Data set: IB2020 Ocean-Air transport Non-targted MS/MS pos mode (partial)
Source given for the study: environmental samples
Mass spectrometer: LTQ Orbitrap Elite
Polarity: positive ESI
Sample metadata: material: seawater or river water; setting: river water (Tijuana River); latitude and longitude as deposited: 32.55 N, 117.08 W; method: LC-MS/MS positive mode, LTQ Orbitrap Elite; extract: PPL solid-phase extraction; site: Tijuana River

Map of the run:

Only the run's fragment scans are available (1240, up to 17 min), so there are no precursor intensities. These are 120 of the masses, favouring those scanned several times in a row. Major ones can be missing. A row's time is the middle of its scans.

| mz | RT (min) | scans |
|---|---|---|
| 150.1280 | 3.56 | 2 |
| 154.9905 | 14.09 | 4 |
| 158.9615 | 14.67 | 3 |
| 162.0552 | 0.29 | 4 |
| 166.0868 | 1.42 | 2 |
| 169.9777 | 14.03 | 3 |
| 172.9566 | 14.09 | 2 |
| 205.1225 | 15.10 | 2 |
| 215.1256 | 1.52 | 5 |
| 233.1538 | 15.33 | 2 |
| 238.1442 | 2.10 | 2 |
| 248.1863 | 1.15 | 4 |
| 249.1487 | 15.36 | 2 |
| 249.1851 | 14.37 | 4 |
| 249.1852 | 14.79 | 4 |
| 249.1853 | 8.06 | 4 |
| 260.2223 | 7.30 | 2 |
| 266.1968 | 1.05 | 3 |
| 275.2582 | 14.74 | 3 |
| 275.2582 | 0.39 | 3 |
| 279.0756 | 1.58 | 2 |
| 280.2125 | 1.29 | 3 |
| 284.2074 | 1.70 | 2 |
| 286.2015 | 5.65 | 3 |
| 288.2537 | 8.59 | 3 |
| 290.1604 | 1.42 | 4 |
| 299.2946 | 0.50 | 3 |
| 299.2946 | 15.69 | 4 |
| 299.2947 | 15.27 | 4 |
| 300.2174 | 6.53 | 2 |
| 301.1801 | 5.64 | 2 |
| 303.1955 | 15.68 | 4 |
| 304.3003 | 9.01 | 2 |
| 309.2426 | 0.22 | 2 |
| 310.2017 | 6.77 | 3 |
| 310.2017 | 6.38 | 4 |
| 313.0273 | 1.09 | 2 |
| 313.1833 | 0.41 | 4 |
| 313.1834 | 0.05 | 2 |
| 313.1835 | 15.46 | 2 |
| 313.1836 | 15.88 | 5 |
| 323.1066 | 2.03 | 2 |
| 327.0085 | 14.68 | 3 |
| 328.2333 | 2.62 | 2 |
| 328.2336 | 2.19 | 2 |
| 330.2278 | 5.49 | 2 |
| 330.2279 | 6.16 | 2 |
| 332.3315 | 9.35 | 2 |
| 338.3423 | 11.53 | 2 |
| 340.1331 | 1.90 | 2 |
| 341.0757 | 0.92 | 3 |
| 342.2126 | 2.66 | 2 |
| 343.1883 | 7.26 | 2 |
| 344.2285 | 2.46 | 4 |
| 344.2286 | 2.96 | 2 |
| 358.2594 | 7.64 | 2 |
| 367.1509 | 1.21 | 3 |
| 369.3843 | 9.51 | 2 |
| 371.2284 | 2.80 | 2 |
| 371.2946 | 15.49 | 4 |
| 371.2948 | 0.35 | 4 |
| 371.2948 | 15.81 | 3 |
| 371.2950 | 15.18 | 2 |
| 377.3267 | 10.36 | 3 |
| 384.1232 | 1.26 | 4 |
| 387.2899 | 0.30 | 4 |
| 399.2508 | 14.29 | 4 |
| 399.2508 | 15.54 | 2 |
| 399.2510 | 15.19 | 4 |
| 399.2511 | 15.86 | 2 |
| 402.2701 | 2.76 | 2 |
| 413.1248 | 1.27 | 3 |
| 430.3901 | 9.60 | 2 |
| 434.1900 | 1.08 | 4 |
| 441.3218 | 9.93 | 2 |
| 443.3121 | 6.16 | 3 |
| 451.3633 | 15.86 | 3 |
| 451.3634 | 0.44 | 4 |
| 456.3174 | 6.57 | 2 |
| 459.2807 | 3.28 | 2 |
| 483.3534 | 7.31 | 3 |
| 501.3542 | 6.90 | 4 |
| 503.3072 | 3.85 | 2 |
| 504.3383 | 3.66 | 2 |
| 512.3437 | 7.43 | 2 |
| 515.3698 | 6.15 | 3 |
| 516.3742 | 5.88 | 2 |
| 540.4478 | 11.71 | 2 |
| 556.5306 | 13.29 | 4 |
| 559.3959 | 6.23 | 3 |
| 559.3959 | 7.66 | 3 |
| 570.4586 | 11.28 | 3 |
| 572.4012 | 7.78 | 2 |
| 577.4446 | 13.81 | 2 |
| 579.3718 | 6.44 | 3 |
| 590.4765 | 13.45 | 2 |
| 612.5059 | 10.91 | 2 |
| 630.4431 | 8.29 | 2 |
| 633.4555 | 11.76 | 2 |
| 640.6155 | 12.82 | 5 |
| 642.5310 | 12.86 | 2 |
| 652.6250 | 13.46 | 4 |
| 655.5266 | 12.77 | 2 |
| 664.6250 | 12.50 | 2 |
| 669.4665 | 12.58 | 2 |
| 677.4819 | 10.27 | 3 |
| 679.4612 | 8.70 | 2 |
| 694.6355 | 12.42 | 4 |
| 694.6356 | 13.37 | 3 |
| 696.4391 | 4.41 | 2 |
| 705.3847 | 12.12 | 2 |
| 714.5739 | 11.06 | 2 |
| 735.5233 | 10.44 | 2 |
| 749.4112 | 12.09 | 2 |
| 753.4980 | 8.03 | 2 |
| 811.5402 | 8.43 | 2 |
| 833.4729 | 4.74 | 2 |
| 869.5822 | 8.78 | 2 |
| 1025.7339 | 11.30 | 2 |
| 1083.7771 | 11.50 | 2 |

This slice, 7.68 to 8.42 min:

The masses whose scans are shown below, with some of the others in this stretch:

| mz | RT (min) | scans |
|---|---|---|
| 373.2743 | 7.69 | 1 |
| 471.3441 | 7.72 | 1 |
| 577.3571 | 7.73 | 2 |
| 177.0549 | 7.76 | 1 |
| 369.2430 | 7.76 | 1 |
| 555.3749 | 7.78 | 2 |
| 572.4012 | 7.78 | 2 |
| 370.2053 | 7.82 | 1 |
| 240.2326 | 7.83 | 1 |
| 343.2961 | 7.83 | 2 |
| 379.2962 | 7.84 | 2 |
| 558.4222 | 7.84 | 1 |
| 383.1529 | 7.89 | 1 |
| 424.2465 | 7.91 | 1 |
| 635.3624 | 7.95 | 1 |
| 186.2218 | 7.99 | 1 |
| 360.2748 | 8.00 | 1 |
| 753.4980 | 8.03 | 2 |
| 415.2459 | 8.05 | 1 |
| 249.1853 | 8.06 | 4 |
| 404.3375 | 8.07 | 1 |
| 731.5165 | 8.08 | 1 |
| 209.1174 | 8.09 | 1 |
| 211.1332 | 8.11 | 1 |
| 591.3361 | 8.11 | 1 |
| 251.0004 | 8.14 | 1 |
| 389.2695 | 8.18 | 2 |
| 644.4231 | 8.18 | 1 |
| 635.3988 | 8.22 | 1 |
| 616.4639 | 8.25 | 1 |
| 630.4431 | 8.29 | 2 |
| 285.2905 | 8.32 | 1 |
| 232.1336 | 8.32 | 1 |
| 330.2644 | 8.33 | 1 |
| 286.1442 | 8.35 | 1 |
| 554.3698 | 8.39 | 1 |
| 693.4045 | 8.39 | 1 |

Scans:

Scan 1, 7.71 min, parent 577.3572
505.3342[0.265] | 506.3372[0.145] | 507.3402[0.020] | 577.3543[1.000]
Ion C27H54NaO11+, likely [M+Na]+ of C27H54O11; structure open. A better scan would help confirm this.
Candidates for C27H54O11 [M+Na]+, with the chance of each:
- CC(O)COC(C)COC(C)COC(C)COC(C)COC(C)COC(C)COC(C)COCCC(=O)O 22%
- CC(CO)OCC(C)OCC(C)OCC(C)OCC(C)OCC(C)OCC(C)OCC(C)OCCC(=O)O (in silico) 4%
- none of these 74%

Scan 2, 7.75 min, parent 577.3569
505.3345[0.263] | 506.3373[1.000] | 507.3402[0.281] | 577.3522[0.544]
Composition C27H54NaO11+; not identified further. A better scan would help confirm this. Much of the strong signal is not assigned to this ion.

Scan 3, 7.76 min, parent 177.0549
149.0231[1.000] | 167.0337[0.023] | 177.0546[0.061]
Composition C10H9O3+; not identified further.
Peak assignments:
- 149.0231: C8H5O3+ (C2H4 lost)
- 177.0546: C10H9O3+ (precursor)

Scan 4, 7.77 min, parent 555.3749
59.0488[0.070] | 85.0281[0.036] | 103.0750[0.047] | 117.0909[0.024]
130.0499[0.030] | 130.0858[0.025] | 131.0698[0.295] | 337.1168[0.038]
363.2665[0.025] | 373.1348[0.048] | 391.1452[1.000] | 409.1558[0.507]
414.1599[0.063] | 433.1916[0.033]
Comes out with scan 1, and the two masses fit one molecule, C27H54O11, as [M+Na]+ there and [M+H]+ here. So this ion is probably C27H55O11+.

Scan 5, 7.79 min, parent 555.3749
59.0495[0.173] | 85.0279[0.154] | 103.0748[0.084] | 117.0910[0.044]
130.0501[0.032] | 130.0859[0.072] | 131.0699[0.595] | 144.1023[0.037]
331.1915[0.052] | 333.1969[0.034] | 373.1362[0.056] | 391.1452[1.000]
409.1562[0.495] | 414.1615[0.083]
Appears at about the same time as scan 1, and the two masses fit one molecule, C27H54O11, as [M+Na]+ there and [M+H]+ here. So this ion is probably C27H55O11+.

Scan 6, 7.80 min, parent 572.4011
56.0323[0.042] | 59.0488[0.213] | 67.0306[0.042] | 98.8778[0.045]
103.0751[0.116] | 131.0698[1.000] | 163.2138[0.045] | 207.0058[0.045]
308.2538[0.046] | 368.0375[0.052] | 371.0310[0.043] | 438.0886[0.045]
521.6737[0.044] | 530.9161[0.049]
Appears at about the same time as scan 1, and the two masses fit one molecule, C27H54O11, as [M+Na]+ there and [M+NH4]+ here. The ion is then C27H58NO11+.
Peak assignments:
- 59.0488: C3H7O+
- 103.0751: C5H11O2+
- 131.0698: C6H11O3+
Candidates for C27H54O11 [M+NH4]+, with the chance of each:
- CC(O)COC(C)COC(C)COC(C)COC(C)COC(C)COC(C)COC(C)COC(C)C(=O)O (in silico) 19%
- CC(O)COC(C)COC(C)COC(C)C(=O)OC(C)COC(C)COC(C)COC(C)COC(C)CO 6%
- CC(O)COC(C)COC(C)COC(C)COC(C)COC(C)COC(C)COC(C)COCCC(=O)O 3%
- none of these 72%

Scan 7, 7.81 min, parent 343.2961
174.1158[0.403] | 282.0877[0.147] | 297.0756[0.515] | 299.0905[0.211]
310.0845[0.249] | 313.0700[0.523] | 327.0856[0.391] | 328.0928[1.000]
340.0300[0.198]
Composition C19H39N2O3+; not identified further. A better scan would help confirm this.

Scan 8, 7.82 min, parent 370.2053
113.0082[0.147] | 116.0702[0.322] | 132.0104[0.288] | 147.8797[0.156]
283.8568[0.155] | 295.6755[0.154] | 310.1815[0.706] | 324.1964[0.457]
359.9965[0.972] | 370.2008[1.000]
Composition C19H32NO4S+; not identified further. A better scan would help confirm this.

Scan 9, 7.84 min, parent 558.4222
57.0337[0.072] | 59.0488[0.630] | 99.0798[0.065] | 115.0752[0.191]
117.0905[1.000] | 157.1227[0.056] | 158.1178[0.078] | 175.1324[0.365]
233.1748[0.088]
Likely PPG (9), CC(O)COC(C)COC(C)COC(C)COC(C)COC(C)COC(C)COC(C)COC(C)CO (C27H56O10, [M+NH4]+). Class: Organooxygen compounds.
Peak assignments:
- 57.0337: C3H5O+
- 59.0488: C3H7O+
- 99.0798: C6H11O+
- 115.0752: C6H11O2+
- 117.0905: C6H13O2+
- 157.1227: C9H17O2+
- 158.1178: C8H16NO2+
- 175.1324: C9H19O3+
- 233.1748: C12H25O4+
Candidates for C27H56O10 [M+NH4]+, with the chance of each:
- PPG (9), CC(O)COC(C)COC(C)COC(C)COC(C)COC(C)COC(C)COC(C)COC(C)CO 85%
- none of these 15%

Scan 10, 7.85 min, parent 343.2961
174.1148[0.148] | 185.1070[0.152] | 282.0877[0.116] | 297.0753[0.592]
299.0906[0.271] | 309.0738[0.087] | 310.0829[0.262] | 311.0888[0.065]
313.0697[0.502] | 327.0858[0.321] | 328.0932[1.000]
Composition C19H39N2O3+; not identified further. A better scan would help confirm this.

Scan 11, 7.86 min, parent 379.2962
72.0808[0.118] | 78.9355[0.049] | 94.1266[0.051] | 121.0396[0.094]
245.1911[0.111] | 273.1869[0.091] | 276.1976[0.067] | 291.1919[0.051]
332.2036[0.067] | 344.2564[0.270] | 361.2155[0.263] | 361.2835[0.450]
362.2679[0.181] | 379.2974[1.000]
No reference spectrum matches. No confident formula. Mass differences fit NH3 to 362.2679, H2O to 361.2835, H2O + NH3 to 344.2564. Fragments with one fitting formula: 72.0808 C4H10N+.

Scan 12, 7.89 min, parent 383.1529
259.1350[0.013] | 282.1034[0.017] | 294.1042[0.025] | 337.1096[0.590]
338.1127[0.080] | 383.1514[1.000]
Ion C22H24ClN2O2+, likely [M+H]+ of C22H23ClN2O2; structure open. Class: Benzazepines.
Peak assignments:
- 294.1042: C19H17ClN+ (C3H7NO2 lost)
- 337.1096: C20H18ClN2O+ (C2H6O lost)
- 383.1514: C22H24ClN2O2+ (precursor)

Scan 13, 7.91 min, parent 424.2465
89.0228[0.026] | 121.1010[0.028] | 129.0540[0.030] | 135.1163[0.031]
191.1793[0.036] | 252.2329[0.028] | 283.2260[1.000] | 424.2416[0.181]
Level 3: LPE 14:1 | C19H38NO7P | [M+H]+.
Peak assignments:
- 283.2260: C17H31O3+
- 424.2416: C19H39NO7P+ (precursor)

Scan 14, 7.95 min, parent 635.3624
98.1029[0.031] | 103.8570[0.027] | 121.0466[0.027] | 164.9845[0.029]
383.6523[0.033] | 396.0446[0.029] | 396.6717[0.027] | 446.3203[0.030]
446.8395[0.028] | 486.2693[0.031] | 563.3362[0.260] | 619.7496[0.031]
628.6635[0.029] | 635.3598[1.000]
Best ion formula, uncertain: C29H56NaO13+. Another ion of the same compound would help confirm this.

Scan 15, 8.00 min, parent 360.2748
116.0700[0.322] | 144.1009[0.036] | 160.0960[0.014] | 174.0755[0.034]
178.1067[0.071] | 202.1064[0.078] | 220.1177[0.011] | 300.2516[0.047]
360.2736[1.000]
Composition C19H38NO5+; not identified further. Class: Carboxylic acids and derivatives.
Peak assignments:
- 116.0700: C5H10NO2+
- 144.1009: C7H14NO2+
- 160.0960: C7H14NO3+
- 174.0755: C7H12NO4+
- 178.1067: C7H16NO4+
- 202.1064: C9H16NO4+
- 300.2516: C17H34NO3+ (C2H4O2 lost)
- 360.2736: C19H38NO5+ (precursor)

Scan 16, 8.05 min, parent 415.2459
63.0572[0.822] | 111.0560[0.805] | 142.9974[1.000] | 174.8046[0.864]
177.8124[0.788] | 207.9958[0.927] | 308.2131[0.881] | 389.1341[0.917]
Composition C18H40O8P+; not identified further. A better scan would help confirm this.

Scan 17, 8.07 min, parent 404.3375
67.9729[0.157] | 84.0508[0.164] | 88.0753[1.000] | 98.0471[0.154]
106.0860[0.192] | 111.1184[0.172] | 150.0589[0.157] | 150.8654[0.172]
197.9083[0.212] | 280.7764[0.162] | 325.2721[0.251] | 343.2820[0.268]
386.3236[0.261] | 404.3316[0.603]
Ion C22H46NO5+, likely [M+H]+ of C22H45NO5; structure open.
Peak assignments:
- 88.0753: C4H10NO+
- 106.0860: C4H12NO2+
- 325.2721: C20H37O3+
- 343.2820: C20H39O4+ (C2H7NO lost)
- 386.3236: C22H44NO4+ (H2O lost)
- 404.3316: C22H46NO5+ (precursor)

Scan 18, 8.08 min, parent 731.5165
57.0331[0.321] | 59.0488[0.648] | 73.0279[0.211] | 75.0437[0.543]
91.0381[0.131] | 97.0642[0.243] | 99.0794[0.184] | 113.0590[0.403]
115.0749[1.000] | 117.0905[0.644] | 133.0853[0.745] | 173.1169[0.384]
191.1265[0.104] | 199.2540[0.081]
Ion C36H75O14+, likely [M+H]+ of C36H74O14; structure open.
Peak assignments:
- 57.0331: C3H5O+
- 59.0488: C3H7O+
- 73.0279: C3H5O2+
- 75.0437: C3H7O2+
- 91.0381: C3H7O3+
- 97.0642: C6H9O+
- 99.0794: C6H11O+
- 113.0590: C6H9O2+
- 115.0749: C6H11O2+
- 117.0905: C6H13O2+
- 133.0853: C6H13O3+
- 173.1169: C9H17O3+
- 191.1265: C9H19O4+

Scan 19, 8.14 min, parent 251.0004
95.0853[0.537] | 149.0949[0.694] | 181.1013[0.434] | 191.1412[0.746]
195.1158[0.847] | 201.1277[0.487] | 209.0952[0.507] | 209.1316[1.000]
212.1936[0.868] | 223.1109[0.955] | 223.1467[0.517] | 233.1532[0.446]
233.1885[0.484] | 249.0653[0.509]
Best ion formula, uncertain: C6H14Cl2O4P+. A better scan would help confirm this.

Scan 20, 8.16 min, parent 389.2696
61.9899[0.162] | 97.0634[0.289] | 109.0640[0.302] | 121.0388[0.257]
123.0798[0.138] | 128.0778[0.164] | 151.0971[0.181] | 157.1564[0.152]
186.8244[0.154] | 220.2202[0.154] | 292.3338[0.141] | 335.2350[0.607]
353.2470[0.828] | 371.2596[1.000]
Ion C24H37O4+, likely [M+H]+ of C24H36O4; structure open.

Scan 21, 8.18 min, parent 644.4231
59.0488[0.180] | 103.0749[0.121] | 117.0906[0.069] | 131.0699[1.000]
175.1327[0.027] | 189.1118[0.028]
Ion C30H62NO13+, likely [M+NH4]+ of C30H58O13; structure open. Class: Carboxylic acids and derivatives.
Peak assignments:
- 59.0488: C3H7O+
- 103.0749: C5H11O2+
- 117.0906: C6H13O2+
- 131.0699: C6H11O3+

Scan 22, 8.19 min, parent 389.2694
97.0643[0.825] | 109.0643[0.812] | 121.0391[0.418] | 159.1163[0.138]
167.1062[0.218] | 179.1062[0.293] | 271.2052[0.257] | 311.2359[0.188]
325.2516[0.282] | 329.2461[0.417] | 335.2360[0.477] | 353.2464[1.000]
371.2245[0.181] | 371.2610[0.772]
Ion C24H37O4+, likely [M+H]+ of C24H36O4; structure open. Class: Steroids and steroid derivatives.
Peak assignments:
- 97.0643: C6H9O+
- 109.0643: C7H9O+
- 159.1163: C12H15+
- 167.1062: C10H15O2+
- 179.1062: C11H15O2+
- 271.2052: C19H27O+
- 311.2359: C22H31O+ (C2H6O3 lost)
- 325.2516: C23H33O+ (CH2O2 + H2O lost)
- 329.2461: C22H33O2+ (C2H4O2 lost)
- 335.2360: C24H31O+ (3 H2O lost)
- 353.2464: C24H33O2+ (2 H2O lost)
Candidates for C24H36O4 [M+H]+, with the chance of each:
- CC(C(O)CC(=O)O)C1CCC2C3CCC4=CC(=O)CCC4(C)C3CCC12C (in silico) 13%
- 7alpha-hydroxy-3-oxochol-4-en-24-oate, CC(CCC(=O)O)C1CCC2C3C(O)CC4=CC(=O)CCC4(C)C3CCC12C 5%
- CC(CCC(=O)O)C1CCC2C3CCC4=CC(=O)CCC4(C)C3(O)CCC12C 5%
- none of these 77%

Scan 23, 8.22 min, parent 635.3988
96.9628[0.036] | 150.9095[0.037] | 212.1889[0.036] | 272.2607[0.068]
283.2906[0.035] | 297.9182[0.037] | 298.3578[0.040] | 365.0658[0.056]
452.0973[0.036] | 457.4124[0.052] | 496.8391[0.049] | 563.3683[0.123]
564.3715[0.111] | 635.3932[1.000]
Composition C30H60NaO12+; not identified further. Another ion of the same compound would help confirm this.

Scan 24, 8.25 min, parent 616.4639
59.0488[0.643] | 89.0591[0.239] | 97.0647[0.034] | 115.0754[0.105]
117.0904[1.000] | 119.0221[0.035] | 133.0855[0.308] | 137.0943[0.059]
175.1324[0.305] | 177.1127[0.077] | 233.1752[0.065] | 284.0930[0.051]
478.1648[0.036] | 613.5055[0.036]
Likely PPG (10), CC(O)COC(C)COC(C)COC(C)COC(C)COC(C)COC(C)COC(C)COC(C)COC(C)CO (C30H62O11, [M+NH4]+). Class: Organooxygen compounds.
Peak assignments:
- 59.0488: C3H7O+
- 89.0591: C4H9O2+ from *COC(C)CO
- 115.0754: C6H11O2+
- 117.0904: C6H13O2+
- 133.0855: C6H13O3+
- 175.1324: C9H19O3+
Candidates for C30H62O11 [M+NH4]+, with the chance of each:
- PPG (10), CC(O)COC(C)COC(C)COC(C)COC(C)COC(C)COC(C)COC(C)COC(C)COC(C)CO 77%
- CC(O)COC(C)COC(C)COC(C)COC(C)COCC(C)OCC(C)OCC(C)OCC(C)OCC(C)O 6%
- none of these 17%

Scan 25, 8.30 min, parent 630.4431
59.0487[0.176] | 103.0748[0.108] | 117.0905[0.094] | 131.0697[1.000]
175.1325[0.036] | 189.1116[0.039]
Ion C30H64NO12+, likely [M+NH4]+ of C30H60O12; structure open.
Peak assignments:
- 59.0487: C3H7O+
- 103.0748: C5H11O2+
- 117.0905: C6H13O2+
- 131.0697: C6H11O3+
Candidates for C30H60O12 [M+NH4]+, with the chance of each:
- CC(O)COC(C)COC(C)COC(C)COC(C)COC(C)COC(C)COC(C)COC(C)COC(C)C(=O)O (in silico) 11%
- CC(O)COC(C)COC(C)COC(C)COC(C)COC(C)COC(C)COC(C)COC(C)COCCC(=O)O 4%
- none of these 85%

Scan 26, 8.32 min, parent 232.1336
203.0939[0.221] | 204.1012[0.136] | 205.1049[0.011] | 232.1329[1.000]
[M+H]+ of C14H17NO2; best candidate, uncertain: 7-Diethylamino-4-methylcoumarin, CCN(CC)c1ccc2c(C)cc(=O)oc2c1.
Peak assignments:
- 203.0939: C12H13NO2+•
- 204.1012: C12H14NO2+ (C2H4 lost)
- 232.1329: C14H18NO2+ (precursor)
Candidates for C14H17NO2 [M+H]+, with the chance of each:
- 7-Diethylamino-4-methylcoumarin, CCN(CC)c1ccc2c(C)cc(=O)oc2c1 64%
- 4-ethoxy-1,2,3-trimethylcyclohepta[c]pyrrol-8-one, CCOc1cccc(=O)c2c(C)n(C)c(C)c12 5%
- none of these 31%

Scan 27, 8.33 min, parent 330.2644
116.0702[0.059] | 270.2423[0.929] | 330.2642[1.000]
Composition C18H36NO4+; not identified further.
Peak assignments:
- 116.0702: C5H10NO2+
- 270.2423: C16H32NO2+ (C2H4O2 lost)
- 330.2642: C18H36NO4+ (precursor)
Candidates for C18H35NO4 [M+H]+, with the chance of each:
- 3-[2-carboxyethyl(dodecyl)amino]propanoic acid, CCCCCCCCCCCCN(CCC(=O)O)CCC(=O)O 18%
- none of these 82%

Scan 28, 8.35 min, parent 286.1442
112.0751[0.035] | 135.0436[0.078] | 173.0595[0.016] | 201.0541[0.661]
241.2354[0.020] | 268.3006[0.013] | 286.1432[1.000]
Level 2: Piperine | C17H19NO3 | [M+H]+ | c1cc(C=CC=CC(=O)N2CCCCC2)cc2c1OCO2.
Peak assignments:
- 112.0751: C6H10NO+ from *C(=O)N1CCCCC1
- 135.0436: C8H7O2+
- 173.0595: C11H9O2+ from *C=CC=Cc1ccc2c(c1)OCO2
- 201.0541: C12H9O3+ from *C(=O)C=CC=Cc1ccc2c(c1)OCO2
- 286.1432: C17H20NO3+ (precursor)

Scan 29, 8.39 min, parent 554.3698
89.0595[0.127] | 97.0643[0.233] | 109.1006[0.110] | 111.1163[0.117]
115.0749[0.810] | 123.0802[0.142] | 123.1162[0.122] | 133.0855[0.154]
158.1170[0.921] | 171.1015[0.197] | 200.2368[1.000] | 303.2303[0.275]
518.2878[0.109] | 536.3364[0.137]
Ion C30H52NO8+, likely [M+H]+ of C30H51NO8; structure open.
Peak assignments:
- 97.0643: C6H9O+
- 109.1006: C8H13+
- 111.1163: C8H15+
- 115.0749: C6H11O2+
- 123.0802: C8H11O+
- 123.1162: C9H15+
- 158.1170: C8H16NO2+
- 171.1015: C9H15O3+
- 200.2368: C13H30N+
- 303.2303: C20H31O2+
Candidates for C30H51NO8 [M+H]+, with the chance of each:
- CCC1OC(=O)CC(O)C(C)C(OC2OC(C)CC(N(C)C)C2O)C(C)CC(C)C(=O)C=CC2(C)OC2C1C 12%
- Izenamicin B2, CCC1OC(=O)CC(O)C(C)C(OC2OC(C)CC(N(C)C)C2O)C(C)CC(C)C(=O)C=CC(C)=CC1CO 7%
- CCC1OC(=O)C(C)=CC(C)C(OC2OC(C)CC(N(C)C)C2O)C(C)(OC)CC(C)C(=O)C(C)=CC1(C)O 4%
- CCC1OC(=O)C(C)C(O)C(C)C(OC2OC(C)CC(N(C)C)C2O)C(C)(OC)CC(C)=C2OC1(C)C=C2C 3%
- none of these 74%

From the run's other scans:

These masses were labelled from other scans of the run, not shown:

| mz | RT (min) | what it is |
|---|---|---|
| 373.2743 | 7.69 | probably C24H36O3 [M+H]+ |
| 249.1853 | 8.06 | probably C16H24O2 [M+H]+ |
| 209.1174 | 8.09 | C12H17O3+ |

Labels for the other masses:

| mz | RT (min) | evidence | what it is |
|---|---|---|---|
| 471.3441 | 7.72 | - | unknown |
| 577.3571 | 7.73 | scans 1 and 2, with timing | probably [M+Na]+ of the molecule that gives 572.4012 (C27H54O11) |
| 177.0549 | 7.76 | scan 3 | C10H9O3+ |
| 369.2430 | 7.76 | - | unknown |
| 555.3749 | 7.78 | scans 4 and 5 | tentatively C27H55O11+ (the spectrum may be mixed) |
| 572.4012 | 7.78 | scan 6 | probably C27H54O11 [M+NH4]+ |
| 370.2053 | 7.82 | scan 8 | probably C19H32NO4S+ |
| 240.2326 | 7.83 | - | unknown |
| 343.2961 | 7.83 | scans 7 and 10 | probably C19H39N2O3+ |
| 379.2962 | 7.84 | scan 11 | unknown |
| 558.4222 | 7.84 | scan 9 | likely PPG (9), C27H56O10 [M+NH4]+, usually a lab contaminant |
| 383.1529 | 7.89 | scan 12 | probably C22H23ClN2O2 [M+H]+ |
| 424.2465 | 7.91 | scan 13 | LPE 14:1, C19H38NO7P [M+H]+ |
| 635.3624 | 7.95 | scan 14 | tentatively C29H56NaO13+ |
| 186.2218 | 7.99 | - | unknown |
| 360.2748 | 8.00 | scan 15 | C19H38NO5+ |
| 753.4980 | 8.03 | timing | probably [M+Na]+ of the molecule that gives 731.5165 (C36H74O14) |
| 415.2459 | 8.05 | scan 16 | probably C18H40O8P+ |
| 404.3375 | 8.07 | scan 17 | probably C22H45NO5 [M+H]+ |
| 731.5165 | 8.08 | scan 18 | probably C36H74O14 [M+H]+ |
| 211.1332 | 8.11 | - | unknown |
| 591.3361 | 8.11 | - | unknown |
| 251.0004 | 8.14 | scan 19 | tentatively C6H14Cl2O4P+ |
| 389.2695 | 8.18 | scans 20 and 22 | probably C24H36O4 [M+H]+ |
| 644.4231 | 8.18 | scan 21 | probably C30H58O13 [M+NH4]+ |
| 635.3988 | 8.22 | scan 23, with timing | probably [M+Na]+ of the molecule that gives 630.4431 (C30H60O12) |
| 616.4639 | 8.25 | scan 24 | likely PPG (10), C30H62O11 [M+NH4]+, usually a lab contaminant |
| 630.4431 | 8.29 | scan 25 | probably C30H60O12 [M+NH4]+ |
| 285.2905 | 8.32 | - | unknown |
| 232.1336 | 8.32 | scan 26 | tentatively 7-Diethylamino-4-methylcoumarin, C14H17NO2 [M+H]+, usually a lab contaminant |
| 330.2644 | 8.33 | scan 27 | C18H36NO4+ |
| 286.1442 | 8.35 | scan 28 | putatively Piperine, C17H19NO3 [M+H]+ |
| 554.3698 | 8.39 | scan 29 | probably C30H51NO8 [M+H]+ |
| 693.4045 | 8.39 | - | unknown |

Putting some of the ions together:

- At 7.78 min, 2 masses probably come from one molecule, C27H54O11: 572.4012 [M+NH4]+ and 577.3571 [M+Na]+.
- At 8.08 min, 2 masses probably come from one molecule, C36H74O14: 731.5165 [M+H]+ and 753.4980 [M+Na]+.
- At 8.29 min, 2 masses probably come from one molecule, C30H60O12: 630.4431 [M+NH4]+ and 635.3988 [M+Na]+.